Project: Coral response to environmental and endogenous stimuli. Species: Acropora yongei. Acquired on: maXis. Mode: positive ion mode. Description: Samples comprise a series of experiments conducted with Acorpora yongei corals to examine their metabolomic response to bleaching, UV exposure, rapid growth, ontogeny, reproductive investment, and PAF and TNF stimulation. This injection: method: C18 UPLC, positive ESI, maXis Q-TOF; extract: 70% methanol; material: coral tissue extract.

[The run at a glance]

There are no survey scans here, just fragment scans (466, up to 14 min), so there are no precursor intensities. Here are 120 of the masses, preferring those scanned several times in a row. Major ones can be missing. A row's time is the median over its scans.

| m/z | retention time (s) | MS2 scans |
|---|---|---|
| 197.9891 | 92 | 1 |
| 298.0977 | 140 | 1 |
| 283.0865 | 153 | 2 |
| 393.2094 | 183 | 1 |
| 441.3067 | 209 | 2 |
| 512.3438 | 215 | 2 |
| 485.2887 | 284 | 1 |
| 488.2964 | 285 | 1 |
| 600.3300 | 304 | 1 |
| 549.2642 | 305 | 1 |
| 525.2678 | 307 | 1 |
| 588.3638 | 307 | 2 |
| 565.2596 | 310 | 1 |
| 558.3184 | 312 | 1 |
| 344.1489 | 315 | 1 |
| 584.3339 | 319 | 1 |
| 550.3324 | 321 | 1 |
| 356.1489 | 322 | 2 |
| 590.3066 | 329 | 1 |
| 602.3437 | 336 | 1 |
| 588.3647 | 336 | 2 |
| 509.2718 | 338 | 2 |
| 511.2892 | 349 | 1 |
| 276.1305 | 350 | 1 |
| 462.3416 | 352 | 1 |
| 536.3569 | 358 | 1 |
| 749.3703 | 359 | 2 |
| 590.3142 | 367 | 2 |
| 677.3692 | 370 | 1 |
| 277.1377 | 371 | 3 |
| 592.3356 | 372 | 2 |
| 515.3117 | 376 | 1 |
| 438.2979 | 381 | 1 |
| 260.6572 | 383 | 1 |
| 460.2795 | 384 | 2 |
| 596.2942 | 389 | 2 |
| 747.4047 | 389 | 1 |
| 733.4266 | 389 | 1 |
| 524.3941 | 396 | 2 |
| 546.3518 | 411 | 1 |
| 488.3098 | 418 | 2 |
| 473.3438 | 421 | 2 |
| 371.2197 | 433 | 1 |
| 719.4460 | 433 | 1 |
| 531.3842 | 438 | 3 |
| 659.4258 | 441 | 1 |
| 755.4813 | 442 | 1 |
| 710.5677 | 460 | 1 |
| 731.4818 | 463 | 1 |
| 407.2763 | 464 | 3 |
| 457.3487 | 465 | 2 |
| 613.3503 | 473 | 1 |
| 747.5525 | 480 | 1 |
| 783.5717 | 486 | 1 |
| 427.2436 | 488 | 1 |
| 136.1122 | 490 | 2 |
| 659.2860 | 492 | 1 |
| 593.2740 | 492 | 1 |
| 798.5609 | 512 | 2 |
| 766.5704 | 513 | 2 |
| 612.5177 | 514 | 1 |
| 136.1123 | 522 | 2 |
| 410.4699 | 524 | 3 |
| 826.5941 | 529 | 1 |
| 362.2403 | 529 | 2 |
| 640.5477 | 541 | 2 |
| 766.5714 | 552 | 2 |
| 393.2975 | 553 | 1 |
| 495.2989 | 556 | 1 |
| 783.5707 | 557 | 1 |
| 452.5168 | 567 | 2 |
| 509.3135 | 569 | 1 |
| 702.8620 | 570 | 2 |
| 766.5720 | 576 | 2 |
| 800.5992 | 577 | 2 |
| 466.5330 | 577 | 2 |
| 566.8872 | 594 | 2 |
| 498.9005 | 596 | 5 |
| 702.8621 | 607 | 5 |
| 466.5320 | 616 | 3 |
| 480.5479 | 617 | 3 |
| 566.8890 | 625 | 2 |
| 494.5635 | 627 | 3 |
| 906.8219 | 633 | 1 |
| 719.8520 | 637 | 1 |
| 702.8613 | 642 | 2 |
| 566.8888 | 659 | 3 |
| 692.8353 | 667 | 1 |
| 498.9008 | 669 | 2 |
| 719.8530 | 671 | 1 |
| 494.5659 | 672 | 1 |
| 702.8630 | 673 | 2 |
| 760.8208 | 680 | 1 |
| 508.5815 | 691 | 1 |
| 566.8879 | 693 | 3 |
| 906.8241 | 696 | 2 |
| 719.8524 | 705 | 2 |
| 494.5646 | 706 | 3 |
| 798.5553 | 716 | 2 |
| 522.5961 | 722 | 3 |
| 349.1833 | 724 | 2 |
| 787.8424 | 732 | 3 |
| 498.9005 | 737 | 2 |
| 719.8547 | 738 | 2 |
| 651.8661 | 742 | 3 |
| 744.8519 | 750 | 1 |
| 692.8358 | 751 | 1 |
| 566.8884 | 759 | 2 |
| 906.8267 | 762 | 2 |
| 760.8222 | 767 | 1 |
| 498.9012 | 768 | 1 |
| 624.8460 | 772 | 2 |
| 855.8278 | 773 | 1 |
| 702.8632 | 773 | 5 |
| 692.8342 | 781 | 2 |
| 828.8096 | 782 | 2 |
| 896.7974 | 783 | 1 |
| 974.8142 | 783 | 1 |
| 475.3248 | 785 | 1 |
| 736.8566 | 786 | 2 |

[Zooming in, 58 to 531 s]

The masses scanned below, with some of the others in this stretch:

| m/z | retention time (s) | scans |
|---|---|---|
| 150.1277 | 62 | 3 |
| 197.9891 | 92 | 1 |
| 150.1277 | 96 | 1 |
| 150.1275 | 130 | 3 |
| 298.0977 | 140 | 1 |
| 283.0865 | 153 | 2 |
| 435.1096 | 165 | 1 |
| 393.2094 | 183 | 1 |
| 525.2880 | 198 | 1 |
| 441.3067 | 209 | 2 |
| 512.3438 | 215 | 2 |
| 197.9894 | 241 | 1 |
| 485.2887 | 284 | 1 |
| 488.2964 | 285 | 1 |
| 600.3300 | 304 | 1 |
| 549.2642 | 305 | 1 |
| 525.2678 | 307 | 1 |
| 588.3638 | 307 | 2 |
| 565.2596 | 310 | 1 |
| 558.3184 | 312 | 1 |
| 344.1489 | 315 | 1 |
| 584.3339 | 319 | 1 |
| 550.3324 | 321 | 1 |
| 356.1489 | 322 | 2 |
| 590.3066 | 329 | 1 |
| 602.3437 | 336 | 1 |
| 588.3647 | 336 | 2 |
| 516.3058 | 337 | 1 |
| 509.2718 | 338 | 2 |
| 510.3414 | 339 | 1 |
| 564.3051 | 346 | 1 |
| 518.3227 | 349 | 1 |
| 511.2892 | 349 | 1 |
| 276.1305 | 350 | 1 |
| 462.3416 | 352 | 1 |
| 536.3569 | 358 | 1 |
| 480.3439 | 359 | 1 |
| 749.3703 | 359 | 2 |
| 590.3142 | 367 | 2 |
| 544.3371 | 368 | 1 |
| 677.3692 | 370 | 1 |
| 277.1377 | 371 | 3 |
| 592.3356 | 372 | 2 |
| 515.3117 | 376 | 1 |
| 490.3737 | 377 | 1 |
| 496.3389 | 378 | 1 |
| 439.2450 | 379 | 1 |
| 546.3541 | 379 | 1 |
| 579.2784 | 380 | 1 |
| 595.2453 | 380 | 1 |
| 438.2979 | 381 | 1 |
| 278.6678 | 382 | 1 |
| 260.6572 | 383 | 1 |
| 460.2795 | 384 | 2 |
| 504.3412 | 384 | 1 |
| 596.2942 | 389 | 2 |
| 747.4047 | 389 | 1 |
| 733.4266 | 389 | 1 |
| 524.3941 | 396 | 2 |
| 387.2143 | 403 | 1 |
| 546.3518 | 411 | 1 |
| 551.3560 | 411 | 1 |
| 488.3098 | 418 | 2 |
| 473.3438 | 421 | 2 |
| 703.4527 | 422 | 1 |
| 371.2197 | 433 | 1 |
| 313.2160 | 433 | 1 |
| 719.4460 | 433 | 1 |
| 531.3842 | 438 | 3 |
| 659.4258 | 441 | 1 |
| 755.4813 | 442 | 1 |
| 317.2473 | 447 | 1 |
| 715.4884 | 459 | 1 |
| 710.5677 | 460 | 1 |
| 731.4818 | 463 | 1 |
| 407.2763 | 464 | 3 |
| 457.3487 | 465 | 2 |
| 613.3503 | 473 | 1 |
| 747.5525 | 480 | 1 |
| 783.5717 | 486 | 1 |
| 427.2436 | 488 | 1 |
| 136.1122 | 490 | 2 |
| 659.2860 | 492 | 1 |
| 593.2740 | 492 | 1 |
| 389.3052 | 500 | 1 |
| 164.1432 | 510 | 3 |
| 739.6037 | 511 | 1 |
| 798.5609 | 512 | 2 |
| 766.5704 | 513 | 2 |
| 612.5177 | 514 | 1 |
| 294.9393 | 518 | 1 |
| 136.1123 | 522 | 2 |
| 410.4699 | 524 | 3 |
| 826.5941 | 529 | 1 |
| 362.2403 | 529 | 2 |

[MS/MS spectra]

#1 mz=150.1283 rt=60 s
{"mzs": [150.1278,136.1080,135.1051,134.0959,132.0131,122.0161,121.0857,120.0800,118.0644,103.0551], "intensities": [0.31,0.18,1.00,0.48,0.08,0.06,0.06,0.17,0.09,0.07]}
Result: The ion is C10H16N+. Estimated probability 0.98. Likely class: Pyridines and derivatives. A better scan would help confirm this.

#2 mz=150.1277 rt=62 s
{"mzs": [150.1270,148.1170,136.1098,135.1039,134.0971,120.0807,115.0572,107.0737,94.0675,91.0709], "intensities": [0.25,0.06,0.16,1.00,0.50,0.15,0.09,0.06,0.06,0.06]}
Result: The ion is C10H16N+. Estimated probability 1.00. Likely class: Pyridines and derivatives.

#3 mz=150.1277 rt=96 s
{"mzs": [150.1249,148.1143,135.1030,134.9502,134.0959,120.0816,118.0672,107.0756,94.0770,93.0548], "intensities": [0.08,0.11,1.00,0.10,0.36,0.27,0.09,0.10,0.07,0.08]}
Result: Peaks explained: 134.0959 C9H12N+, 120.0816 C8H10N+. The ion is C10H16N+. Estimated probability 1.00. Likely class: Pyridines and derivatives.

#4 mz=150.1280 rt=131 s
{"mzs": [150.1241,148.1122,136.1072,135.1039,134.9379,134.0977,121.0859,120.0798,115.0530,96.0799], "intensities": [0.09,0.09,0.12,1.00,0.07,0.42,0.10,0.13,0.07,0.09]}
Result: The ion is C10H16N+. A better scan would help confirm this. Estimated probability 0.95.

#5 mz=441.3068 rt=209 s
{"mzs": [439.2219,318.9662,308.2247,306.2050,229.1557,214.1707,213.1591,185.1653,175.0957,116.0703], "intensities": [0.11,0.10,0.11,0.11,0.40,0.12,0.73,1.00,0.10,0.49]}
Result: Ion C22H41N4O5+, likely [M+H]+ of C22H40N4O5; structure open. A better scan would help confirm this. Estimated probability 0.87.

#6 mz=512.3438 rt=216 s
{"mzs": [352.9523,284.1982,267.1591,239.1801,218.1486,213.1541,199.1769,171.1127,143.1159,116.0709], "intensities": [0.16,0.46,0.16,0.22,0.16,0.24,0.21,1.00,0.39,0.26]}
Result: Assigned ions: 284.1982 C14H26N3O3+, 239.1801 C18H23+, 218.1486 C9H20N3O3+, 171.1127 C8H15N2O2+, 116.0709 C5H10NO2+. Best ion formula, uncertain: C25H46N5O6+. Estimated probability 0.58.

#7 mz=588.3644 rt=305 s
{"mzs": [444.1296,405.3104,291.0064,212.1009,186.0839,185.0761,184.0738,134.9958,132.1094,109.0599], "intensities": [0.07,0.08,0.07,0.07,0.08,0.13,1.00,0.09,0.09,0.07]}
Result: A weak lead: PC 22:3, C30H54NO8P, [M+H]+. Estimated probability 0.58.

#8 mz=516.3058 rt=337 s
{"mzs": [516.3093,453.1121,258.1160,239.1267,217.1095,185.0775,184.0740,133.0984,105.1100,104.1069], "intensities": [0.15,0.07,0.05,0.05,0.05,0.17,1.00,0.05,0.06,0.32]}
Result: A weak lead: LPC 18:4, C26H46NO7P, [M+H]+. A better scan would help confirm this. Estimated probability 0.51.

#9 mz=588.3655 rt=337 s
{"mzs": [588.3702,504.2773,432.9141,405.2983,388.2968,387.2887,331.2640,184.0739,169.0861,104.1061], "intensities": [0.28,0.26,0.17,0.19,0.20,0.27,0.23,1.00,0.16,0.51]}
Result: A weak lead: PC 22:3, C30H54NO8P, [M+H]+. A better scan would help confirm this. Estimated probability 0.67.

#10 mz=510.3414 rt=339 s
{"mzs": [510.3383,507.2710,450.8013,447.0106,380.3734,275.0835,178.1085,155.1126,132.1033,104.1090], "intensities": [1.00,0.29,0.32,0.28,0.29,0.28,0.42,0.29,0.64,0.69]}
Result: Best ion formula, uncertain: C28H48NO7+. A better scan would help confirm this.

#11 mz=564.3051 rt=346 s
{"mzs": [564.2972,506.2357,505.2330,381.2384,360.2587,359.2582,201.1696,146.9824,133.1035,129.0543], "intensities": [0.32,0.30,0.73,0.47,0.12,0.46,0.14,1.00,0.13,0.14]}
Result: Mass differences fit C3H9N to 505.2330. Likely the lipid LPC 20:5 (C28H48NO7P, [M+Na]+). Estimated probability 0.75.

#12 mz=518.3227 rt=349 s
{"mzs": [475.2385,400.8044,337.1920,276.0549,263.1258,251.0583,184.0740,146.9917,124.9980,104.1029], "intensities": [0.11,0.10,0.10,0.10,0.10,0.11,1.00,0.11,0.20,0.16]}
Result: Peaks explained: 263.1258 C15H19O4+, 124.9980 C2H6O4P+. Best ion formula, uncertain: C26H49NO7P+. Estimated probability 0.60. Likely class: Glycerophospholipids.

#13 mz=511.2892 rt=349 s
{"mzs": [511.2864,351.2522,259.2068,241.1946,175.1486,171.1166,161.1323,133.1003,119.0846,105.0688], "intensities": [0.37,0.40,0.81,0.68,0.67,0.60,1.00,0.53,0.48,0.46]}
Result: A weak lead: MGMG 18:5, C27H42O9, [M+H]+. A better scan would help confirm this. Estimated probability 0.65.

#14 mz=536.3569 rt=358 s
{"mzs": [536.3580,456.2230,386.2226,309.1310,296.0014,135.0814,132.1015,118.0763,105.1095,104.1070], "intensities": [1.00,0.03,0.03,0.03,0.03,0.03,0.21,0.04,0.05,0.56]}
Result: [M+H]+ of C30H49NO7; probably LDGCC 20:5, CCC=CCC=CCC=CCC=CCC=CCCCC(=O)OCC(O)COC(OCC[N+](C)(C)C)C(=O)[O-] or a near isomer. Estimated probability 0.75.
Possible structures for C30H49NO7 [M+H]+ (probability): LDGCC 20:5, CCC=CCC=CCC=CCC=CCC=CCCCC(=O)OCC(O)COC(OCC[N+](C)(C)C)C(=O)[O-], p=0.43 | not listed, p=0.57

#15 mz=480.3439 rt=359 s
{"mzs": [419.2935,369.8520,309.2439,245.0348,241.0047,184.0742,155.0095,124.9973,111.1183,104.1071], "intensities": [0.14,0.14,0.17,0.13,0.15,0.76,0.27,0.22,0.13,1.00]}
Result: Assigned ions: 155.0095 C3H8O5P+, 104.1071 C5H14NO+. Likely the lipid LPC O-16:1 (C24H50NO6P, [M+H]+). Estimated probability 0.75.

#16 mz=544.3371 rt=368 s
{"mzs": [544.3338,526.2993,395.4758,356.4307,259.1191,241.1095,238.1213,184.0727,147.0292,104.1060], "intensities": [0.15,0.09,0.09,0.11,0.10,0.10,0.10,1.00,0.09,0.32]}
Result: Best ion formula, uncertain: C28H51NO7P+. Estimated probability 0.74. Likely class: Glycerophospholipids.

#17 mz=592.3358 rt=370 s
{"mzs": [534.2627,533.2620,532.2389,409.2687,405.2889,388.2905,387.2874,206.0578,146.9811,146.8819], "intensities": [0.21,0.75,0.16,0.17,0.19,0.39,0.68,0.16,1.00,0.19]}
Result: Mass differences fit C3H9N to 533.2620. Likely the lipid LPC 22:5 (C30H52NO7P, [M+Na]+). A better scan would help confirm this. Estimated probability 0.74.

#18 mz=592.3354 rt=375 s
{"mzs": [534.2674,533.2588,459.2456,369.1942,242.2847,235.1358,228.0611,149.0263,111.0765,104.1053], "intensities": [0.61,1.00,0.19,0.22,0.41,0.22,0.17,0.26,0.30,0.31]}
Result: Mass differences fit C3H9N to 533.2588. Best ion formula, uncertain: C30H52NNaO7P+. A better scan would help confirm this. Estimated probability 0.50.

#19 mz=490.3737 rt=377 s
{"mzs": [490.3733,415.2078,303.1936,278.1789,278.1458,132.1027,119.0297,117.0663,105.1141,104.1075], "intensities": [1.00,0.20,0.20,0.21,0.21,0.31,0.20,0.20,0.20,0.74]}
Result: Best ion formula, uncertain: C26H52NO7+. A better scan would help confirm this. Some main peaks are unassigned, so the spectrum may be mixed.

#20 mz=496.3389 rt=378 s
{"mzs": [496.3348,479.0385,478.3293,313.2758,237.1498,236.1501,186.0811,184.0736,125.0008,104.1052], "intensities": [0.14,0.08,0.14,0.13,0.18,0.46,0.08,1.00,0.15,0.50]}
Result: Fragments: 478.3293 C24H49NO6P+, 313.2758 C19H37O3+, 237.1498 C14H21O3+, 125.0008 C2H6O4P+, 104.1052 C5H14NO+. The ion is C24H51NO7P+. Estimated probability 1.00.

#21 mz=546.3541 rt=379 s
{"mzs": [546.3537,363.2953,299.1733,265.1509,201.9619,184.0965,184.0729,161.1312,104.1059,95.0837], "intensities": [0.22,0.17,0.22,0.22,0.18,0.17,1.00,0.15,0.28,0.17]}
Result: Peaks explained: 184.0965 C9H14NO3+, 184.0729 C5H15NO4P+, 104.1059 C5H14NO+. Best ion formula, uncertain: C28H53NO7P+.

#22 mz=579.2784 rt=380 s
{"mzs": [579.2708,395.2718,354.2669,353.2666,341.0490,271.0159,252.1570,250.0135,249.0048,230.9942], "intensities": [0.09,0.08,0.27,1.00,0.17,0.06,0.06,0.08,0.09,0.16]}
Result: Likely the lipid SQMG 16:0 (C25H48O11S, [M+Na]+). Estimated probability 0.79.

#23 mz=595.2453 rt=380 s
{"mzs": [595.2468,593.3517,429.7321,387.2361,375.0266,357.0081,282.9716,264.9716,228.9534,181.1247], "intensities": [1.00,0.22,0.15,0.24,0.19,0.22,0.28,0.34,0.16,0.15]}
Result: Best ion formula, uncertain: C28H45KO9P+. Another ion of the same compound would help confirm this. Estimated probability 0.73.

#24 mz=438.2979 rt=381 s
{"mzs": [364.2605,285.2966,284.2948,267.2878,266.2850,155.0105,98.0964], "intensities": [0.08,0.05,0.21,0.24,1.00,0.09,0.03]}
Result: Fragment formulas: 364.2605 C18H39NO4P+, 284.2948 C18H38NO+, 266.2850 C18H36N+, 155.0105 C3H8O5P+. Ion C21H45NO6P+, likely [M+H]+ of C21H44NO6P; structure open. Estimated probability 0.98. Likely class: Glycerophospholipids.

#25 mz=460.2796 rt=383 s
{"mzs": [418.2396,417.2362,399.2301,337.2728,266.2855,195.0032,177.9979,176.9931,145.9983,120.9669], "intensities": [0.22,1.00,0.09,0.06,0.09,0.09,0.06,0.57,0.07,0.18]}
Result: Comes out with scan 24, and together they fit one molecule, C21H44NO6P, as [M+H]+ there and [M+Na]+ here. A weak lead: LPE O-16:1, C21H44NO6P, [M+Na]+. Estimated probability 0.60.

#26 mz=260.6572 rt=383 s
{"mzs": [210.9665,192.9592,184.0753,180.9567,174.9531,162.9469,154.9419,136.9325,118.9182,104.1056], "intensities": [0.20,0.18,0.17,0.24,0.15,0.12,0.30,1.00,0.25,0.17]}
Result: Likely inorganic or metal-containing ion. A better scan would help confirm this. Estimated probability 0.71.

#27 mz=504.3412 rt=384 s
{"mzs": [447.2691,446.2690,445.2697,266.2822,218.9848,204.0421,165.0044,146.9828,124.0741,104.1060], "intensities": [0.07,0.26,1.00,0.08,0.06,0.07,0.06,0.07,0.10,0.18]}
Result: Mass differences fit C3H9N to 445.2697. A weak lead: LPC O-16:0, C24H52NO6P, [M+Na]+. Estimated probability 0.58.

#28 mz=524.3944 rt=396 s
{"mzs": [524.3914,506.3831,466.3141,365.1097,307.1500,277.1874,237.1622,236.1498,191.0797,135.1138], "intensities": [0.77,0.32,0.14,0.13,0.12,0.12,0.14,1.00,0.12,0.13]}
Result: Mass differences fit H2O to 506.3831. Assigned product ions: 506.3831 C30H52NO5+, 237.1622 C18H21+, 236.1498 C10H22NO5+. Best ion formula, uncertain: C30H54NO6+. Estimated probability 0.63.

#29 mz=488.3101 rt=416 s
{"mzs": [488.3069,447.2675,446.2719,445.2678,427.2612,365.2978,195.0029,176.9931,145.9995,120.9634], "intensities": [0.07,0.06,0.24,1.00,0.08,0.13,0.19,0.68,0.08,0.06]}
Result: Assigned ions: 445.2678 C21H43NaO6P+, 427.2612 C21H41NaO5P+. A weak lead: LPE O-18:1, C23H48NO6P, [M+Na]+. Estimated probability 0.68.

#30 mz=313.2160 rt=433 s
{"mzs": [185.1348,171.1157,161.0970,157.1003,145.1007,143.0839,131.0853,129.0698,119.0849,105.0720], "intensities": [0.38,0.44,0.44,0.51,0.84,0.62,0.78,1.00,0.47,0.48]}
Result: The ion is C21H29O2+. Estimated probability 0.96.

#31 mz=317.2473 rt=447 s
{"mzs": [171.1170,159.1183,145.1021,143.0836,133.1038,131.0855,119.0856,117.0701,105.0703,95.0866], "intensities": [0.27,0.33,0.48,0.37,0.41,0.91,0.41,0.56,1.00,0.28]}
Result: Assigned product ions: 145.1021 C11H13+, 143.0836 C11H11+, 131.0855 C10H11+, 119.0856 C9H11+, 117.0701 C9H9+, 105.0703 C8H9+. The ion is C21H33O2+. Estimated probability 0.98.

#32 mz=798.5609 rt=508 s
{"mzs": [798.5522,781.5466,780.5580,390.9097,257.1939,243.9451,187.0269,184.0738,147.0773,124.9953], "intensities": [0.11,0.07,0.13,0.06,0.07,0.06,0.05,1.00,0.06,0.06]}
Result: Likely the lipid PC 36:4;O (C44H80NO9P, [M+H]+). Estimated probability 0.75.

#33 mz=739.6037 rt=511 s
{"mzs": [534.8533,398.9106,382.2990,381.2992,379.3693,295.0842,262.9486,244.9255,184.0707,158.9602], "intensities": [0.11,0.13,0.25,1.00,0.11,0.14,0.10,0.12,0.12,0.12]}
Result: Best ion formula, uncertain: C42H84NaO8+. A better scan would help confirm this. Estimated probability 0.81.

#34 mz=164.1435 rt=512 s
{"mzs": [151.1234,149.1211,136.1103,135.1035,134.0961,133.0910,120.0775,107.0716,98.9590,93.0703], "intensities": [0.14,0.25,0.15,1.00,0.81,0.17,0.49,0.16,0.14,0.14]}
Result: Mass differences fit C2H4 to 136.1103. Ion C11H18N+, likely [M+H]+ of C11H17N; structure open. Estimated probability 0.93. Likely class: Pyridines and derivatives. A better scan would help confirm this.

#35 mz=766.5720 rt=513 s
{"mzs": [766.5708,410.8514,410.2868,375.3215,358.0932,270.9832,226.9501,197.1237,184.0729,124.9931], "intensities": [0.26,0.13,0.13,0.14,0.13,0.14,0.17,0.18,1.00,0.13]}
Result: Best ion formula, uncertain: C44H81NO7P+.

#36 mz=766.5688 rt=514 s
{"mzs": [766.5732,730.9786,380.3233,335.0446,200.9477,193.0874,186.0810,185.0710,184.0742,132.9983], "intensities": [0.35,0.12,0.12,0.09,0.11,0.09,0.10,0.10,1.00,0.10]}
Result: Best ion formula, uncertain: C44H81NO7P+. Estimated probability 0.75.

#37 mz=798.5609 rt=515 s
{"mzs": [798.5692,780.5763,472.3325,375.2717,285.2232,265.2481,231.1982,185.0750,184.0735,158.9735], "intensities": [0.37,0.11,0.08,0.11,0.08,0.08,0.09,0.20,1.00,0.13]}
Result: Likely the lipid PC 36:4;O (C44H80NO9P, [M+H]+). Estimated probability 0.75.

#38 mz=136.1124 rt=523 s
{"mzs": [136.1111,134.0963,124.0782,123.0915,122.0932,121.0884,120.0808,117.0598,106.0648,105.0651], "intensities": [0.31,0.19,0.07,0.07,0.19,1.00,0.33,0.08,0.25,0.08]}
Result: The ion is C9H14N+. Estimated probability 0.92.

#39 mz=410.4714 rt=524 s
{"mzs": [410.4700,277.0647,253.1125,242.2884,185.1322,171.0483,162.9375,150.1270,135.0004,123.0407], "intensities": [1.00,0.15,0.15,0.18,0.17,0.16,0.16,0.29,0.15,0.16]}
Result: Best ion formula, uncertain: C28H60N+. A better scan would help confirm this. Some main peaks are unassigned, so the spectrum may be mixed.

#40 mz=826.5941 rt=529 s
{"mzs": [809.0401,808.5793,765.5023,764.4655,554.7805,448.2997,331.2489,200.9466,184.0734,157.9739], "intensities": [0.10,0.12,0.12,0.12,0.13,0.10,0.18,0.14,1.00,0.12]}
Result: Mass differences fit H2O to 808.5793. Likely the lipid PC 38:4;O (C46H84NO9P, [M+H]+). Estimated probability 0.75.

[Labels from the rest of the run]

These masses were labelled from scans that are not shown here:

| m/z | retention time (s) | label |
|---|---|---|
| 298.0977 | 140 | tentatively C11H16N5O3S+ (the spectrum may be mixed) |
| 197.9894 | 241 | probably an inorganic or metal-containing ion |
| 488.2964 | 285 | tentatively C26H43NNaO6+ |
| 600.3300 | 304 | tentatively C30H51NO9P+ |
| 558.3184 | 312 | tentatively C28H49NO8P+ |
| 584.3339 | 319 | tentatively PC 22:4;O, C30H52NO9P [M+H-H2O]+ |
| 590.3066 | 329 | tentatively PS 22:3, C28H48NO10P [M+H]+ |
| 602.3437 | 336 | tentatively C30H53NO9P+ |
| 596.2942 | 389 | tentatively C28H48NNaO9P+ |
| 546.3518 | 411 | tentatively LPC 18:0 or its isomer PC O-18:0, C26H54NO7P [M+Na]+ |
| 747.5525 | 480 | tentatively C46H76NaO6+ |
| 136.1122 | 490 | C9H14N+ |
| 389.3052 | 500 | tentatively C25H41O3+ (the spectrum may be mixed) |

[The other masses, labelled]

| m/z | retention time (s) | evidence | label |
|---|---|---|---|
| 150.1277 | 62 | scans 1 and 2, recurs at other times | probably C10H16N+ (perhaps background, or a peak's tail) |
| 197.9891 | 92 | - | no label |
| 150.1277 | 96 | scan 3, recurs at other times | C10H16N+ (perhaps background, or a peak's tail) |
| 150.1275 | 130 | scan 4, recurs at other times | probably C10H16N+ (perhaps background, or a peak's tail) |
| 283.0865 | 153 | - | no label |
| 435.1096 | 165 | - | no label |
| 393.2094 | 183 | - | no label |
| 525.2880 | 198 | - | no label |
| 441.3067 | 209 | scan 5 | probably C22H40N4O5 [M+H]+ |
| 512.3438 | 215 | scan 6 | tentatively C25H46N5O6+ |
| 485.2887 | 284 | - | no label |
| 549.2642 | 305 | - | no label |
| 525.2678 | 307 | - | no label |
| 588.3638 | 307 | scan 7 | tentatively PC 22:3, C30H54NO8P [M+H]+ |
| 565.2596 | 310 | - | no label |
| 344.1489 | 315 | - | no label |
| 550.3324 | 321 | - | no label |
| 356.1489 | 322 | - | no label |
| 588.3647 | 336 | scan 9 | tentatively PC 22:3, C30H54NO8P [M+H]+ |
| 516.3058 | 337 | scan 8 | tentatively LPC 18:4, C26H46NO7P [M+H]+ |
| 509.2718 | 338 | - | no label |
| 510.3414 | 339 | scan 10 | tentatively C28H48NO7+ |
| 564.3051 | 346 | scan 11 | likely LPC 20:5, C28H48NO7P [M+Na]+ |
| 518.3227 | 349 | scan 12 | tentatively C26H49NO7P+ |
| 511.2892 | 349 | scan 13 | tentatively MGMG 18:5, C27H42O9 [M+H]+ |
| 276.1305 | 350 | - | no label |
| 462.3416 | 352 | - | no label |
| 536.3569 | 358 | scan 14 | likely LDGCC 20:5 or an isomer, C30H49NO7 [M+H]+ |
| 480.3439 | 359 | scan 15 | likely LPC O-16:1, C24H50NO6P [M+H]+ |
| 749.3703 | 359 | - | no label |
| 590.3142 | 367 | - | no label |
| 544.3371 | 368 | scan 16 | tentatively C28H51NO7P+ |
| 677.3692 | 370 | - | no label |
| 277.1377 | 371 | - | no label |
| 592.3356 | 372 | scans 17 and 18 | likely LPC 22:5, C30H52NO7P [M+Na]+ |
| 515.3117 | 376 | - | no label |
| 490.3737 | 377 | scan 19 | tentatively C26H52NO7+ (the spectrum may be mixed) |
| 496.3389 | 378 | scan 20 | C24H51NO7P+ |
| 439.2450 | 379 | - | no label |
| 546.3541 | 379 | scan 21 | tentatively C28H53NO7P+ |
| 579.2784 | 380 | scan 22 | likely SQMG 16:0, C25H48O11S [M+Na]+ |
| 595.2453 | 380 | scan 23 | tentatively C28H45KO9P+ |
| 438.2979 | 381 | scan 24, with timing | probably [M+H]+ of the molecule that gives 460.2795 (tentatively LPE O-16:1) |
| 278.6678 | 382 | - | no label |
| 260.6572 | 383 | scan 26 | probably an inorganic or metal-containing ion |
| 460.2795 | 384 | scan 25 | tentatively LPE O-16:1, C21H44NO6P [M+Na]+ |
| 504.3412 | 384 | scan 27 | tentatively LPC O-16:0, C24H52NO6P [M+Na]+ |
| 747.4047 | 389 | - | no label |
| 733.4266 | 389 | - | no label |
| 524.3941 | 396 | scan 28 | tentatively C30H54NO6+ |
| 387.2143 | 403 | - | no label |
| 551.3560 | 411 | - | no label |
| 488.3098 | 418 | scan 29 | tentatively LPE O-18:1, C23H48NO6P [M+Na]+ |
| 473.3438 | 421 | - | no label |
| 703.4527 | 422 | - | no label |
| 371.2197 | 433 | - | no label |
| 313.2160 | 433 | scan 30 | C21H29O2+ |
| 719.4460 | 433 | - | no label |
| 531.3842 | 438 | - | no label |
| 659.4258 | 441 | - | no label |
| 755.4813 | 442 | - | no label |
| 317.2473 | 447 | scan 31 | C21H33O2+ |
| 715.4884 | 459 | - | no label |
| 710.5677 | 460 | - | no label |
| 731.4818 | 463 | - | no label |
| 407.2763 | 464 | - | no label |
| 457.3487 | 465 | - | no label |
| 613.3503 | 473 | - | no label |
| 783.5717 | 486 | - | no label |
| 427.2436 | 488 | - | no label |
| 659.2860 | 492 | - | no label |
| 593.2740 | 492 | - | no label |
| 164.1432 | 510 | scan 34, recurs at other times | probably C11H17N [M+H]+ (perhaps background, or a peak's tail) |
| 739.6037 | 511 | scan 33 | tentatively C42H84NaO8+ |
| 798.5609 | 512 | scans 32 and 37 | likely PC 36:4;O, C44H80NO9P [M+H]+ |
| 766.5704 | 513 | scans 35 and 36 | tentatively C44H81NO7P+ |
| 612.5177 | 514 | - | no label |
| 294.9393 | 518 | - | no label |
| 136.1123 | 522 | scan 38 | C9H14N+ |
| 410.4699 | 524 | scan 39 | tentatively C28H60N+ (the spectrum may be mixed) |
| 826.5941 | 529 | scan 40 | likely PC 38:4;O, C46H84NO9P [M+H]+ |
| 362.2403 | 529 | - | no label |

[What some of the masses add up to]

- At 384 s, 2 masses probably come from one molecule, tentatively LPE O-16:1 (C21H44NO6P): 460.2795 [M+Na]+ and 438.2979 [M+H]+.